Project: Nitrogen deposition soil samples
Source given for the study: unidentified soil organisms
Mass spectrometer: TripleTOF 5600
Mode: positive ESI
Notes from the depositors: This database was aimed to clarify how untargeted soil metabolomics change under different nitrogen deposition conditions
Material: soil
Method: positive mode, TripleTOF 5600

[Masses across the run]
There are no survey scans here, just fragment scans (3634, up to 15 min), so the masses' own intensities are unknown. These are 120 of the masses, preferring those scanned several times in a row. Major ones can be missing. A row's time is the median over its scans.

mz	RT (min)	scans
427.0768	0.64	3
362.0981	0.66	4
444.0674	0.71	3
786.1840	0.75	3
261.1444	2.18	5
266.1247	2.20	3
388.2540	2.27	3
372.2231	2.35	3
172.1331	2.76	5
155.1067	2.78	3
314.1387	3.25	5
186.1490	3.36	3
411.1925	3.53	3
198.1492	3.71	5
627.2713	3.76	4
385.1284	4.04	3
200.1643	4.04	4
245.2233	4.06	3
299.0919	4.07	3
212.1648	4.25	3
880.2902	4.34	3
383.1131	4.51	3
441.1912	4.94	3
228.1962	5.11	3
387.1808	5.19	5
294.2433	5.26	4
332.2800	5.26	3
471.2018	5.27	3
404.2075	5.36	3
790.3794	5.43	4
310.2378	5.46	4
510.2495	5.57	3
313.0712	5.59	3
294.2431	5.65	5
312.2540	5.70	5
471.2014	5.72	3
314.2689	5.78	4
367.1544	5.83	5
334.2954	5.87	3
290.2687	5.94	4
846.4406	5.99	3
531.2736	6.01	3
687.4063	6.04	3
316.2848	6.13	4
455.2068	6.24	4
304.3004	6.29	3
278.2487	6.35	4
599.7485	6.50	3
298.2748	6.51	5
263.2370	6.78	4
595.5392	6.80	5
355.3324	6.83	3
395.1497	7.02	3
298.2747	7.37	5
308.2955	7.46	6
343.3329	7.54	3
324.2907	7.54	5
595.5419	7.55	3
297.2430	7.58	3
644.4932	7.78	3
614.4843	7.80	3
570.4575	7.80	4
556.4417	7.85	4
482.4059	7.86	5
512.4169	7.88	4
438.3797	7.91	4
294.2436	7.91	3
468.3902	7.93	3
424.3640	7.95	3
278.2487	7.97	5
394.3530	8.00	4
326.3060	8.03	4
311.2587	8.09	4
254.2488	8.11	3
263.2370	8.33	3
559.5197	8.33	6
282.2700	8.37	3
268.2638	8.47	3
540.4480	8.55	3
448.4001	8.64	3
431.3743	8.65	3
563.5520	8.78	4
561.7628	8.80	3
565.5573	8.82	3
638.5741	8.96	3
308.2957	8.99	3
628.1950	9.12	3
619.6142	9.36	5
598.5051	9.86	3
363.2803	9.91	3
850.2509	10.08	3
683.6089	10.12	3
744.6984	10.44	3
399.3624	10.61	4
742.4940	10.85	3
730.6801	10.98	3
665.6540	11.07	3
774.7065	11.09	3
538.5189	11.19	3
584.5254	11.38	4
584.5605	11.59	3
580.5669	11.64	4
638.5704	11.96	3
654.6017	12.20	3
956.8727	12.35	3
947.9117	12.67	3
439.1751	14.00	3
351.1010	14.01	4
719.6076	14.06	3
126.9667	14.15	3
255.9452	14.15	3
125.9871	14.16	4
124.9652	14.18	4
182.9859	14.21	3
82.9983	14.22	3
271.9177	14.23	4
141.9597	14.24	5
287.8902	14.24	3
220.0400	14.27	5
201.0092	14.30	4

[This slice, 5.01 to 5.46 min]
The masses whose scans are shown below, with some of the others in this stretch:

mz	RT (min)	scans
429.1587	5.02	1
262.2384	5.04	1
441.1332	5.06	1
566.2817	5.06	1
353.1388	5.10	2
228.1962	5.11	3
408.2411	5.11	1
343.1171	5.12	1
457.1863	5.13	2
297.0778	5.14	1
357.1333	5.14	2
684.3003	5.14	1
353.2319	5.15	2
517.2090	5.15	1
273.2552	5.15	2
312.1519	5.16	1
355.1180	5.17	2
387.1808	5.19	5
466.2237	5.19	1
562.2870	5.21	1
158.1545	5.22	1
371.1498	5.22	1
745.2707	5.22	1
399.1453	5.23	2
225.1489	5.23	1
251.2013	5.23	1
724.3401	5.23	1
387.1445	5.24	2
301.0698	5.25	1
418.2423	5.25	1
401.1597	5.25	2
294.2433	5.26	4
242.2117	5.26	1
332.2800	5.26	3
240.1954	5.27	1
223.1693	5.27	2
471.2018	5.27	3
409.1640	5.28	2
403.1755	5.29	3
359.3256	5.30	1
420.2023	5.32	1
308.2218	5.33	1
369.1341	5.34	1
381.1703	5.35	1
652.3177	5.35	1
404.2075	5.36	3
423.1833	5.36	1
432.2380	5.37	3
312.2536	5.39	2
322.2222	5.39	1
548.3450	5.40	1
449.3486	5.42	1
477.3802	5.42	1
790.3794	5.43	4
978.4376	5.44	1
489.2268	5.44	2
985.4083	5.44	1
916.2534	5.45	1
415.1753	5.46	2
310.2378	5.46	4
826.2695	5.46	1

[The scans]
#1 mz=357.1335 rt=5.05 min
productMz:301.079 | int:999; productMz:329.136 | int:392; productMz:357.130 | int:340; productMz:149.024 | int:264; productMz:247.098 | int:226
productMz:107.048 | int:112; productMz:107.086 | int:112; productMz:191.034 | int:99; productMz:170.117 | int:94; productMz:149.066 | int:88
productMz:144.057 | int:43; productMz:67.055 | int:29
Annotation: Ion C20H21O6+, likely [M+H]+ of C20H20O6; structure open. This scan alone may not settle the call.
Peak formulas, by exact mass: m/z 107.048 C7H7O+; m/z 107.086 C8H11+; m/z 149.024 C8H5O3+; m/z 191.034 C10H7O4+; m/z 247.098 C14H15O4+; m/z 329.136 C19H21O5+ (loss of CO)

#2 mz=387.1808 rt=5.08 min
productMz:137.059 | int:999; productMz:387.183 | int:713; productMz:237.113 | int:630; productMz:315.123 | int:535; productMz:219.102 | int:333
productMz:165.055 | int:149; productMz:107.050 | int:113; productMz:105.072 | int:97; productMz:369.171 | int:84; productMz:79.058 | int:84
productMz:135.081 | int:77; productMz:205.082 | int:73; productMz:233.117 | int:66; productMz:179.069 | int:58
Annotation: Ion C22H27O6+, likely [M+H]+ of C22H26O6; structure open.
Peak formulas, by exact mass: m/z 107.050 C7H7O+; m/z 135.081 C9H11O+; m/z 137.059 C8H9O2+; m/z 165.055 C9H9O3+; m/z 179.069 C10H11O3+; m/z 219.102 C13H15O3+; m/z 233.117 C14H17O3+; m/z 237.113 C13H17O4+; m/z 315.123 C18H19O5+ (loss of C4H8O); m/z 369.171 C22H25O5+ (loss of H2O); m/z 387.183 C22H27O6+ precursor

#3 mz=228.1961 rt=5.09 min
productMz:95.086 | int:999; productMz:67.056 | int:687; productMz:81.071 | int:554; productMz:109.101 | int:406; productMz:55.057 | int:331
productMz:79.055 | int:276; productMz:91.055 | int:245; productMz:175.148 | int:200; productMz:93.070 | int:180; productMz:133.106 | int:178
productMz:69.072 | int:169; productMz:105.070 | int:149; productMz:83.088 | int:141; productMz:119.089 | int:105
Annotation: The ion is C13H26NO2+.
Peak formulas, by exact mass: m/z 67.056 C5H7+; m/z 79.055 C6H7+; m/z 81.071 C6H9+; m/z 91.055 C7H7+; m/z 93.070 C7H9+; m/z 95.086 C7H11+; m/z 105.070 C8H9+; m/z 109.101 C8H13+; m/z 175.148 C13H19+ (loss of 2 H2O + NH3)

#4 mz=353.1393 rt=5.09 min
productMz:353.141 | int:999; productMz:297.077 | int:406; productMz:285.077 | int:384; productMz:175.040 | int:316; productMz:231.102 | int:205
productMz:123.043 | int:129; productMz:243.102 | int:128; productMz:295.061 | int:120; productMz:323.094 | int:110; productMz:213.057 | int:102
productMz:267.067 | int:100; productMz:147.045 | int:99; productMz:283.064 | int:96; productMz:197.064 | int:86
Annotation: Ion C21H21O5+, likely [M+H]+ of C21H20O5; structure open.
Peak formulas, by exact mass: m/z 123.043 C7H7O2+; m/z 147.045 C9H7O2+; m/z 175.040 C10H7O3+; m/z 213.057 C13H9O3+; m/z 231.102 C14H15O3+; m/z 243.102 C15H15O3+; m/z 267.067 C16H11O4+ (loss of C5H10O); m/z 285.077 C16H13O5+ (loss of C5H8); m/z 295.061 C17H11O5+ (loss of C4H10); m/z 297.077 C17H13O5+ (loss of C4H8); m/z 323.094 C19H15O5+ (loss of C2H6); m/z 353.141 C21H21O5+ precursor
Structure candidates for C21H20O5 [M+H]+, most likely first: CC(C)=CCc1cc2c(cc1O)OCC1c3cc4c(cc3OC21)OCO4 0.10; CC(C)=CCc1c2c(cc3c1OC1c4ccc(O)cc4OCC31)OCO2 0.09; COc1ccc(-c2coc3cc(O)cc(CC=C(C)C)c3c2=O)cc1O 0.04; Erylatissin A, COc1c(O)cc(-c2coc3cc(O)ccc3c2=O)cc1CC=C(C)C 0.04; CC(C)=CCc1c(O)ccc2c1OCC1c3cc4c(cc3OC21)OCO4 0.03; other 0.70

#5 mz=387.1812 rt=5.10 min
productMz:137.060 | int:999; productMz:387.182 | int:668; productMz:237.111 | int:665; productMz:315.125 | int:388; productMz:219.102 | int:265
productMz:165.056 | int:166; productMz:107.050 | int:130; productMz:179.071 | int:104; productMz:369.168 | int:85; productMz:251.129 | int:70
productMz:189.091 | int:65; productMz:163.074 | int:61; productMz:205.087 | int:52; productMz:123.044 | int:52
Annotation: The ion is C22H27O6+.
Peak formulas, by exact mass: m/z 107.050 C7H7O+; m/z 123.044 C7H7O2+; m/z 137.060 C8H9O2+; m/z 163.074 C10H11O2+; m/z 165.056 C9H9O3+; m/z 179.071 C10H11O3+; m/z 189.091 C12H13O2+; m/z 205.087 C12H13O3+; m/z 219.102 C13H15O3+; m/z 237.111 C13H17O4+; m/z 251.129 C14H19O4+; m/z 315.125 C18H19O5+ (loss of C4H8O); m/z 369.168 C22H25O5+ (loss of H2O); m/z 387.182 C22H27O6+ precursor

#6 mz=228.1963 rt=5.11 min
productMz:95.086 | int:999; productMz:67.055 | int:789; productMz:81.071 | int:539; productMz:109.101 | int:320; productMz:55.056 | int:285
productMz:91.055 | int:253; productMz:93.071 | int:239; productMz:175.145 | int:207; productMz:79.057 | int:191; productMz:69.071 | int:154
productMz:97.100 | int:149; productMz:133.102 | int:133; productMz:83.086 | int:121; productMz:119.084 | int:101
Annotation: The ion is C13H26NO2+.
Peak formulas, by exact mass: m/z 67.055 C5H7+; m/z 69.071 C5H9+; m/z 81.071 C6H9+; m/z 83.086 C6H11+; m/z 91.055 C7H7+; m/z 93.071 C7H9+; m/z 95.086 C7H11+; m/z 109.101 C8H13+; m/z 133.102 C10H13+

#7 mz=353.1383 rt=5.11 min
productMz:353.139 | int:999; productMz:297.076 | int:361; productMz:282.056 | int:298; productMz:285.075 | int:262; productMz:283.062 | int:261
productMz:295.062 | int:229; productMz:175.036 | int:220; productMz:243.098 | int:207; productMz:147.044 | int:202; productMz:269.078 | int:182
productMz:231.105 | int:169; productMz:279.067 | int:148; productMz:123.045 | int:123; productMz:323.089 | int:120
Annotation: Ion C21H21O5+, likely [M+H]+ of C21H20O5; structure open.

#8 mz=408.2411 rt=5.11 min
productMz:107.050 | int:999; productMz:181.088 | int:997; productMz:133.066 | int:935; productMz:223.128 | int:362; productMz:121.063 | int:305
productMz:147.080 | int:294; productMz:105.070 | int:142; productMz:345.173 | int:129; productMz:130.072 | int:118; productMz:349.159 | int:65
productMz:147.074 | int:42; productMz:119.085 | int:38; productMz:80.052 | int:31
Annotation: Ion C22H34NO6+, likely [M+NH4]+ of C22H30O6; structure open.
Peak formulas, by exact mass: m/z 105.070 C8H9+; m/z 107.050 C7H7O+; m/z 133.066 C9H9O+; m/z 147.080 C10H11O+; m/z 181.088 C10H13O3+; m/z 345.173 C20H25O5+

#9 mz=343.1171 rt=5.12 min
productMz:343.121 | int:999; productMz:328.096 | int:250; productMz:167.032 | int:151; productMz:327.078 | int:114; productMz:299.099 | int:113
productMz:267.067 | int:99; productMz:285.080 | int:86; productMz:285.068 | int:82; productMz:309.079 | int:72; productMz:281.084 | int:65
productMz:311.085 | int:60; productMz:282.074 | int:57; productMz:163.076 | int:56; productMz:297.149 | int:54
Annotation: Ion formula probably C19H19O6+.

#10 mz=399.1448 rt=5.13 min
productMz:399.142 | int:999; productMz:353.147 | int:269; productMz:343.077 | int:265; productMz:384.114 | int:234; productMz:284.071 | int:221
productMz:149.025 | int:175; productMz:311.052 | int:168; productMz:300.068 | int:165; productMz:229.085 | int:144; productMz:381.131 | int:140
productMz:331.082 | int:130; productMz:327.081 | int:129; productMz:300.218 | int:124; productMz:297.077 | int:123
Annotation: Ion formula probably C22H23O7+. This scan alone may not settle the call.

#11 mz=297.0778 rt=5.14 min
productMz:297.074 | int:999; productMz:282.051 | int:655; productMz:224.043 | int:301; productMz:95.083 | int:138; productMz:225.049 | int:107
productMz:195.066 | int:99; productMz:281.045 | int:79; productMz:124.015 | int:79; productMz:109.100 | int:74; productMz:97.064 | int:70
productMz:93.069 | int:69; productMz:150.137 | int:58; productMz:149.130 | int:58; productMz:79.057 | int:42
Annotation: Ion formula probably C17H13O5+. This scan alone may not settle the call.

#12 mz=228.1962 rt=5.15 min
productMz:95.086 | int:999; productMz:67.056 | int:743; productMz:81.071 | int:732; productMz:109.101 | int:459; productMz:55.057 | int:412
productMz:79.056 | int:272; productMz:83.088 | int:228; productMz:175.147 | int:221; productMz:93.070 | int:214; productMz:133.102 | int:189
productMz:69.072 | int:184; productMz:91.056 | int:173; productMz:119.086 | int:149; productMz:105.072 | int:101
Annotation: The ion is C13H26NO2+.
Peak formulas, by exact mass: m/z 69.072 C5H9+; m/z 81.071 C6H9+; m/z 91.056 C7H7+; m/z 93.070 C7H9+; m/z 95.086 C7H11+; m/z 109.101 C8H13+; m/z 119.086 C9H11+; m/z 133.102 C10H13+; m/z 175.147 C13H19+ (loss of 2 H2O + NH3)

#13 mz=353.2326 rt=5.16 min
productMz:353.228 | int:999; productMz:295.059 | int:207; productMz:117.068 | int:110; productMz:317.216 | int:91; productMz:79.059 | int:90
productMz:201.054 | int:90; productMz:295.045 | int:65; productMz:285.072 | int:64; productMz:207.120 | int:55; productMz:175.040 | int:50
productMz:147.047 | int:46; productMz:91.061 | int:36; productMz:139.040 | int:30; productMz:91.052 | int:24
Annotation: Ion formula probably C18H34NaO5+. Another ion of the same compound would help confirm this.

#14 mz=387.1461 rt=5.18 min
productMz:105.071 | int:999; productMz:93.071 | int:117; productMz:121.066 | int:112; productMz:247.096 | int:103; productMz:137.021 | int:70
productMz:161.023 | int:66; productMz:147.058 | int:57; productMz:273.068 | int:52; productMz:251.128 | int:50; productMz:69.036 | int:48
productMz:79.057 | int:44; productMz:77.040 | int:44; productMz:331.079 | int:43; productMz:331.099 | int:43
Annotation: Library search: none. Formula: undetermined. Small ions: 105.071 C8H9+, 93.071 C7H9+.

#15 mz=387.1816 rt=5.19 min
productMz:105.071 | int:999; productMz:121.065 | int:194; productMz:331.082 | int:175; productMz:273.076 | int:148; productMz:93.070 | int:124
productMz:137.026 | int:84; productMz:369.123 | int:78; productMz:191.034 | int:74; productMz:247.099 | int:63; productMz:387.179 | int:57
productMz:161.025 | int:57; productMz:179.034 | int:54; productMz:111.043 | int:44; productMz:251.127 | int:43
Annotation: Ion formula probably C22H27O6+.
Peak formulas, by exact mass: m/z 93.070 C7H9+; m/z 105.071 C8H9+; m/z 111.043 C6H7O2+; m/z 121.065 C8H9O+; m/z 161.025 C9H5O3+; m/z 179.034 C9H7O4+; m/z 191.034 C10H7O4+; m/z 247.099 C14H15O4+; m/z 251.127 C14H19O4+; m/z 273.076 C15H13O5+; m/z 387.179 C22H27O6+ precursor
Structure candidates for C22H26O6 [M+H]+, most likely first: Cc1ccc(C2OC3COC(c4ccc(C)cc4)OC3C(C(O)CO)O2)cc1 0.38; other 0.62

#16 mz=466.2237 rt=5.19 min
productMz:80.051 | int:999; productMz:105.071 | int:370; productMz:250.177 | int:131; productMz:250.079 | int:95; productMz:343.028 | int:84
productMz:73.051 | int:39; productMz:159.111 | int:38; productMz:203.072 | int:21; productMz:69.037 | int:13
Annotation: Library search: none. Formula: undetermined. Small ions: 80.051 C5H6N+.

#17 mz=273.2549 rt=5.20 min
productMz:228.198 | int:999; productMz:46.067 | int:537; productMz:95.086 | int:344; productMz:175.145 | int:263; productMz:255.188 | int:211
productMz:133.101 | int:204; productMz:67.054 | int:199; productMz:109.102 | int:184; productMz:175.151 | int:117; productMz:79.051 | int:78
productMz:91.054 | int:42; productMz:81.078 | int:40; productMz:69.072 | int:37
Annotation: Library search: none. Formula: undetermined. Neutral losses: C2H7N to 228.198. Small ions: 109.102 C8H13+, 95.086 C7H11+.

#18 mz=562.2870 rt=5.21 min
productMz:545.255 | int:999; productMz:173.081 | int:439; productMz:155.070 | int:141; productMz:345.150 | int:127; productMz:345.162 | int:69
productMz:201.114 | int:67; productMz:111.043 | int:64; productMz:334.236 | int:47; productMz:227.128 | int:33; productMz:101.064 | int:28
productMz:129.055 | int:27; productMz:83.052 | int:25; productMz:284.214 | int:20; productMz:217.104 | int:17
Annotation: Ion formula probably C26H44NO12+.
Peak formulas, by exact mass: m/z 111.043 C6H7O2+; m/z 155.070 C8H11O3+; m/z 173.081 C8H13O4+; m/z 201.114 C10H17O4+; m/z 334.236 C20H32NO3+; m/z 545.255 C26H41O12+ (loss of NH3)

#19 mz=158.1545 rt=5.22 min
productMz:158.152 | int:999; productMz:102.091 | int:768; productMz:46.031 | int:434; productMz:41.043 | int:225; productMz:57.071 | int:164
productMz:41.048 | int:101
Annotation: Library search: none. Formula: undetermined. Neutral losses: C4H8 to 102.091. Small ions: 57.071 C4H9+.

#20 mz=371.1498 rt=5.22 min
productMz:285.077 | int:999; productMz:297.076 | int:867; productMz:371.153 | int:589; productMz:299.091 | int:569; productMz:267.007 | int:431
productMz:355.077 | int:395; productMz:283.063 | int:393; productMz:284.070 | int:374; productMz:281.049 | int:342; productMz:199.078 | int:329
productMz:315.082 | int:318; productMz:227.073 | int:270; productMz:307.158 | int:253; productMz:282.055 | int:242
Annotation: Ion formula probably C21H23O6+.
Peak formulas, by exact mass: m/z 227.073 C14H11O3+; m/z 283.063 C16H11O5+ (loss of C5H12O); m/z 285.077 C16H13O5+ (loss of C5H10O); m/z 297.076 C17H13O5+ (loss of C4H10O); m/z 299.091 C17H15O5+ (loss of C4H8O); m/z 371.153 C21H23O6+ precursor

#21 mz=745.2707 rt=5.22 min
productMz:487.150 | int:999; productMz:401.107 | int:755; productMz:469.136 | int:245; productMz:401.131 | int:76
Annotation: Ion formula probably C32H50KO17+. Another ion of the same compound would help confirm this.
Peak formulas, by exact mass: m/z 487.150 C21H27O13+

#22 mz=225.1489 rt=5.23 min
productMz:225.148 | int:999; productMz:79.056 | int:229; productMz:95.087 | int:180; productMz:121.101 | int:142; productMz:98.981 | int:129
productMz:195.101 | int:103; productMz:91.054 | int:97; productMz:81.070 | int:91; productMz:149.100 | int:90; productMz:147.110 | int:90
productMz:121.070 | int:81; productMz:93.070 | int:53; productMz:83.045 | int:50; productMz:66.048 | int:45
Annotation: The ion is C13H21O3+.
Peak formulas, by exact mass: m/z 79.056 C6H7+; m/z 81.070 C6H9+; m/z 91.054 C7H7+; m/z 93.070 C7H9+; m/z 121.101 C9H13+; m/z 195.101 C11H15O3+ (loss of C2H6); m/z 225.148 C13H21O3+ precursor

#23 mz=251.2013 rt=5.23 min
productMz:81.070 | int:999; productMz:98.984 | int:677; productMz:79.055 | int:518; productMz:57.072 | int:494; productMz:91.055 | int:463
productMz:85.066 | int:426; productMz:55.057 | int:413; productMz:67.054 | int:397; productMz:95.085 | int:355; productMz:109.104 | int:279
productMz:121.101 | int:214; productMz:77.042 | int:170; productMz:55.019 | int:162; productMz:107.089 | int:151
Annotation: The ion is C16H27O2+.
Peak formulas, by exact mass: m/z 55.019 C3H3O+; m/z 67.054 C5H7+; m/z 79.055 C6H7+; m/z 81.070 C6H9+; m/z 85.066 C5H9O+; m/z 91.055 C7H7+; m/z 95.085 C7H11+; m/z 121.101 C9H13+

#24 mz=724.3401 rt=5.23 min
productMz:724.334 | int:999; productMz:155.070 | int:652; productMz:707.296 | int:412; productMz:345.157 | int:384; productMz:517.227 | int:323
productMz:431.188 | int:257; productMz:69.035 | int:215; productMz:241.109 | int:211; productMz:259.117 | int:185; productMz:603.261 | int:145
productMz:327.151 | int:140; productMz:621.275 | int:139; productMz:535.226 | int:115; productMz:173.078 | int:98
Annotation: Ion formula probably C32H54NO17+. This scan alone may not settle the call.
Peak formulas, by exact mass: m/z 69.035 C4H5O+; m/z 155.070 C8H11O3+; m/z 241.109 C12H17O5+; m/z 259.117 C12H19O6+; m/z 345.157 C16H25O8+; m/z 517.227 C24H37O12+; m/z 535.226 C20H39O16+; m/z 603.261 C28H43O14+; m/z 621.275 C28H45O15+; m/z 724.334 C32H54NO17+ precursor

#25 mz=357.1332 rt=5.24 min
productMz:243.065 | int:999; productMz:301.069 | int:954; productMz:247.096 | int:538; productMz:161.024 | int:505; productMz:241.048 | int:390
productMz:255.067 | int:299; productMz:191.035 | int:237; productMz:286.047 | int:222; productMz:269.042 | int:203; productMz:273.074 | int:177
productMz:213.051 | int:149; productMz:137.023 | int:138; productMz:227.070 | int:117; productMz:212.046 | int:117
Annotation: Ion C20H21O6+, likely [M+H]+ of C20H20O6; structure open. This scan alone may not settle the call.
Peak formulas, by exact mass: m/z 137.023 C7H5O3+; m/z 161.024 C9H5O3+; m/z 191.035 C10H7O4+; m/z 227.070 C14H11O3+; m/z 241.048 C14H9O4+; m/z 243.065 C14H11O4+; m/z 247.096 C14H15O4+; m/z 255.067 C15H11O4+; m/z 273.074 C15H13O5+ (loss of C5H8O); m/z 301.069 C16H13O6+ (loss of C4H8)
Structure candidates for C20H20O6 [M+H]+, most likely first: Licofuranone, COc1c(CC=C(C)C)c(O)cc(O)c1C1Oc2cc(O)ccc2C1=O 0.10; other 0.90

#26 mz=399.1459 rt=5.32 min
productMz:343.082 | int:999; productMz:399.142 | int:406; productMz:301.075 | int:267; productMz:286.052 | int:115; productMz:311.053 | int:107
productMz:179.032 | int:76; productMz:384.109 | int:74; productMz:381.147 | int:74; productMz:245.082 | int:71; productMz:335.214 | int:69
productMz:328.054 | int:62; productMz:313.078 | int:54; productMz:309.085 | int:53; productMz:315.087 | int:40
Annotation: Ion formula probably C22H23O7+. This scan alone may not settle the call.
Peak formulas, by exact mass: m/z 245.082 C14H13O4+; m/z 311.053 C17H11O6+ (loss of C5H12O); m/z 315.087 C17H15O6+ (loss of C5H8O); m/z 343.082 C18H15O7+ (loss of C4H8); m/z 399.142 C22H23O7+ precursor

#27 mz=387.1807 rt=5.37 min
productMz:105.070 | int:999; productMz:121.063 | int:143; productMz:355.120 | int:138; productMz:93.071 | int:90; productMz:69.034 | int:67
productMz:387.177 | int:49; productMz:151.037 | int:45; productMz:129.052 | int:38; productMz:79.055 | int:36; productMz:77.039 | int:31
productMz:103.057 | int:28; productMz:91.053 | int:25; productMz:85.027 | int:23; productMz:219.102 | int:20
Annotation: Ion C22H27O6+, likely [M+H]+ of C22H26O6; structure open.
Peak formulas, by exact mass: m/z 69.034 C4H5O+; m/z 93.071 C7H9+; m/z 105.070 C8H9+; m/z 121.063 C8H9O+; m/z 387.177 C22H27O6+ precursor
Structure candidates for C22H26O6 [M+H]+, most likely first: Cc1ccc(C2OC3COC(c4ccc(C)cc4)OC3C(C(O)CO)O2)cc1 0.51; Cc1ccc(C2OCC(C3OC(c4ccc(C)cc4)OC3C(O)CO)O2)cc1 0.05; Cc1ccc(C2OCC(C(O)C(O)C3COC(c4ccc(C)cc4)O3)O2)cc1 0.04; other 0.40

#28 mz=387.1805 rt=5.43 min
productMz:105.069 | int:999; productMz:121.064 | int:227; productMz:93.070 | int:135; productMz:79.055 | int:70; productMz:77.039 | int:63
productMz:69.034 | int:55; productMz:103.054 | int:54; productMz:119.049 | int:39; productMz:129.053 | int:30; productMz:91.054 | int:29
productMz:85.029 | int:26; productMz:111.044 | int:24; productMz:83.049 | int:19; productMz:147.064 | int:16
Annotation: Ion C22H27O6+, likely [M+H]+ of C22H26O6; structure open.
Peak formulas, by exact mass: m/z 69.034 C4H5O+; m/z 77.039 C6H5+; m/z 79.055 C6H7+; m/z 93.070 C7H9+; m/z 103.054 C8H7+; m/z 105.069 C8H9+; m/z 121.064 C8H9O+
Structure candidates for C22H26O6 [M+H]+, most likely first: Cc1ccc(C2OC3COC(c4ccc(C)cc4)OC3C(C(O)CO)O2)cc1 0.51; Cc1ccc(C2OCC(C3OC(c4ccc(C)cc4)OC3C(O)CO)O2)cc1 0.05; Cc1ccc(C2OCC(C(O)C(O)C3COC(c4ccc(C)cc4)O3)O2)cc1 0.04; other 0.40

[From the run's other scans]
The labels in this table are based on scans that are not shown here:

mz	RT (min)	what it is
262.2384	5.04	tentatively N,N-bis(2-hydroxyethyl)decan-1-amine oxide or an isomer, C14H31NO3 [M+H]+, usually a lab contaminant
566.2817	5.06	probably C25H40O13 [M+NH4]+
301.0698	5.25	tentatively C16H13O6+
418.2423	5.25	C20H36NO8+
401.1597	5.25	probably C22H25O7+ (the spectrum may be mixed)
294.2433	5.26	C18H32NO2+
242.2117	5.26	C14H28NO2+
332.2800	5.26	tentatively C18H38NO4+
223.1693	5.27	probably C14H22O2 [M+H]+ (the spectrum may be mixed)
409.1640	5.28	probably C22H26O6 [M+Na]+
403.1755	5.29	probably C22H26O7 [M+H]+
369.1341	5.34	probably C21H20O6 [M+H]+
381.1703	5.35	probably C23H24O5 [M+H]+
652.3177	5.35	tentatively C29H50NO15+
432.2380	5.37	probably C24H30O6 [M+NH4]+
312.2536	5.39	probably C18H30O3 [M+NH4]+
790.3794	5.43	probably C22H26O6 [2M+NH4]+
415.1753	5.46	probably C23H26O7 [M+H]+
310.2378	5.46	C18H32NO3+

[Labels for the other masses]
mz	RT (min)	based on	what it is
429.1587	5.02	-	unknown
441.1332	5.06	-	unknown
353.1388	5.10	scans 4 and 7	probably C21H20O5 [M+H]+
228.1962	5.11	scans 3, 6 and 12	C13H26NO2+
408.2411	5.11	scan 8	probably C22H30O6 [M+NH4]+
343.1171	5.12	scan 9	tentatively C19H19O6+
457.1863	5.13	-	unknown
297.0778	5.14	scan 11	tentatively C17H13O5+
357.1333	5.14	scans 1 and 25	probably C20H20O6 [M+H]+
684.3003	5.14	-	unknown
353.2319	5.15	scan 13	tentatively C18H34NaO5+
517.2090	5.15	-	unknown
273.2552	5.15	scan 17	unknown
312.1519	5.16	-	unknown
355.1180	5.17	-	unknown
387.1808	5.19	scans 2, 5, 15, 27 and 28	probably C22H26O6 [M+H]+
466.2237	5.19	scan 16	unknown
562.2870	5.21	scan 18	tentatively C26H44NO12+
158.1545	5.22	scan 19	unknown
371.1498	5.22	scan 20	tentatively C21H23O6+
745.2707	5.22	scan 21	tentatively C32H50KO17+
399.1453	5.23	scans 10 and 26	tentatively C22H23O7+
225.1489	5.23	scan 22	C13H21O3+
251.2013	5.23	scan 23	C16H27O2+
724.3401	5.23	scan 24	tentatively C32H54NO17+
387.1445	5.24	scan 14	unknown
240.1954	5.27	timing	probably [M+NH4]+ of the molecule that gives 223.1693 (C14H22O2)
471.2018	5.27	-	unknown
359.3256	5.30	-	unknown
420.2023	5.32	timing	probably [M+NH4]+ of the molecule that gives 403.1755 (C22H26O7)
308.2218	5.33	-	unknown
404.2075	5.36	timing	probably [M+NH4]+ of the molecule that gives 790.3794 (C22H26O6)
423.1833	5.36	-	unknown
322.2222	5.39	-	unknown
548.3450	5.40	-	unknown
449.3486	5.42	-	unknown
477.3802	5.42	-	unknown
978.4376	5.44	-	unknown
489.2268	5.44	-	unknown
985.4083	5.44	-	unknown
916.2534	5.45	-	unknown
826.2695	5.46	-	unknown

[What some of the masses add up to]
- At 5.27 min, 2 masses probably come from one molecule, C14H22O2: 223.1693 [M+H]+ and 240.1954 [M+NH4]+.
- At 5.29 min, 2 masses probably come from one molecule, C22H26O7: 403.1755 [M+H]+ and 420.2023 [M+NH4]+.
- At 5.43 min, 2 masses probably come from one molecule, C22H26O6: 790.3794 [2M+NH4]+ and 404.2075 [M+NH4]+.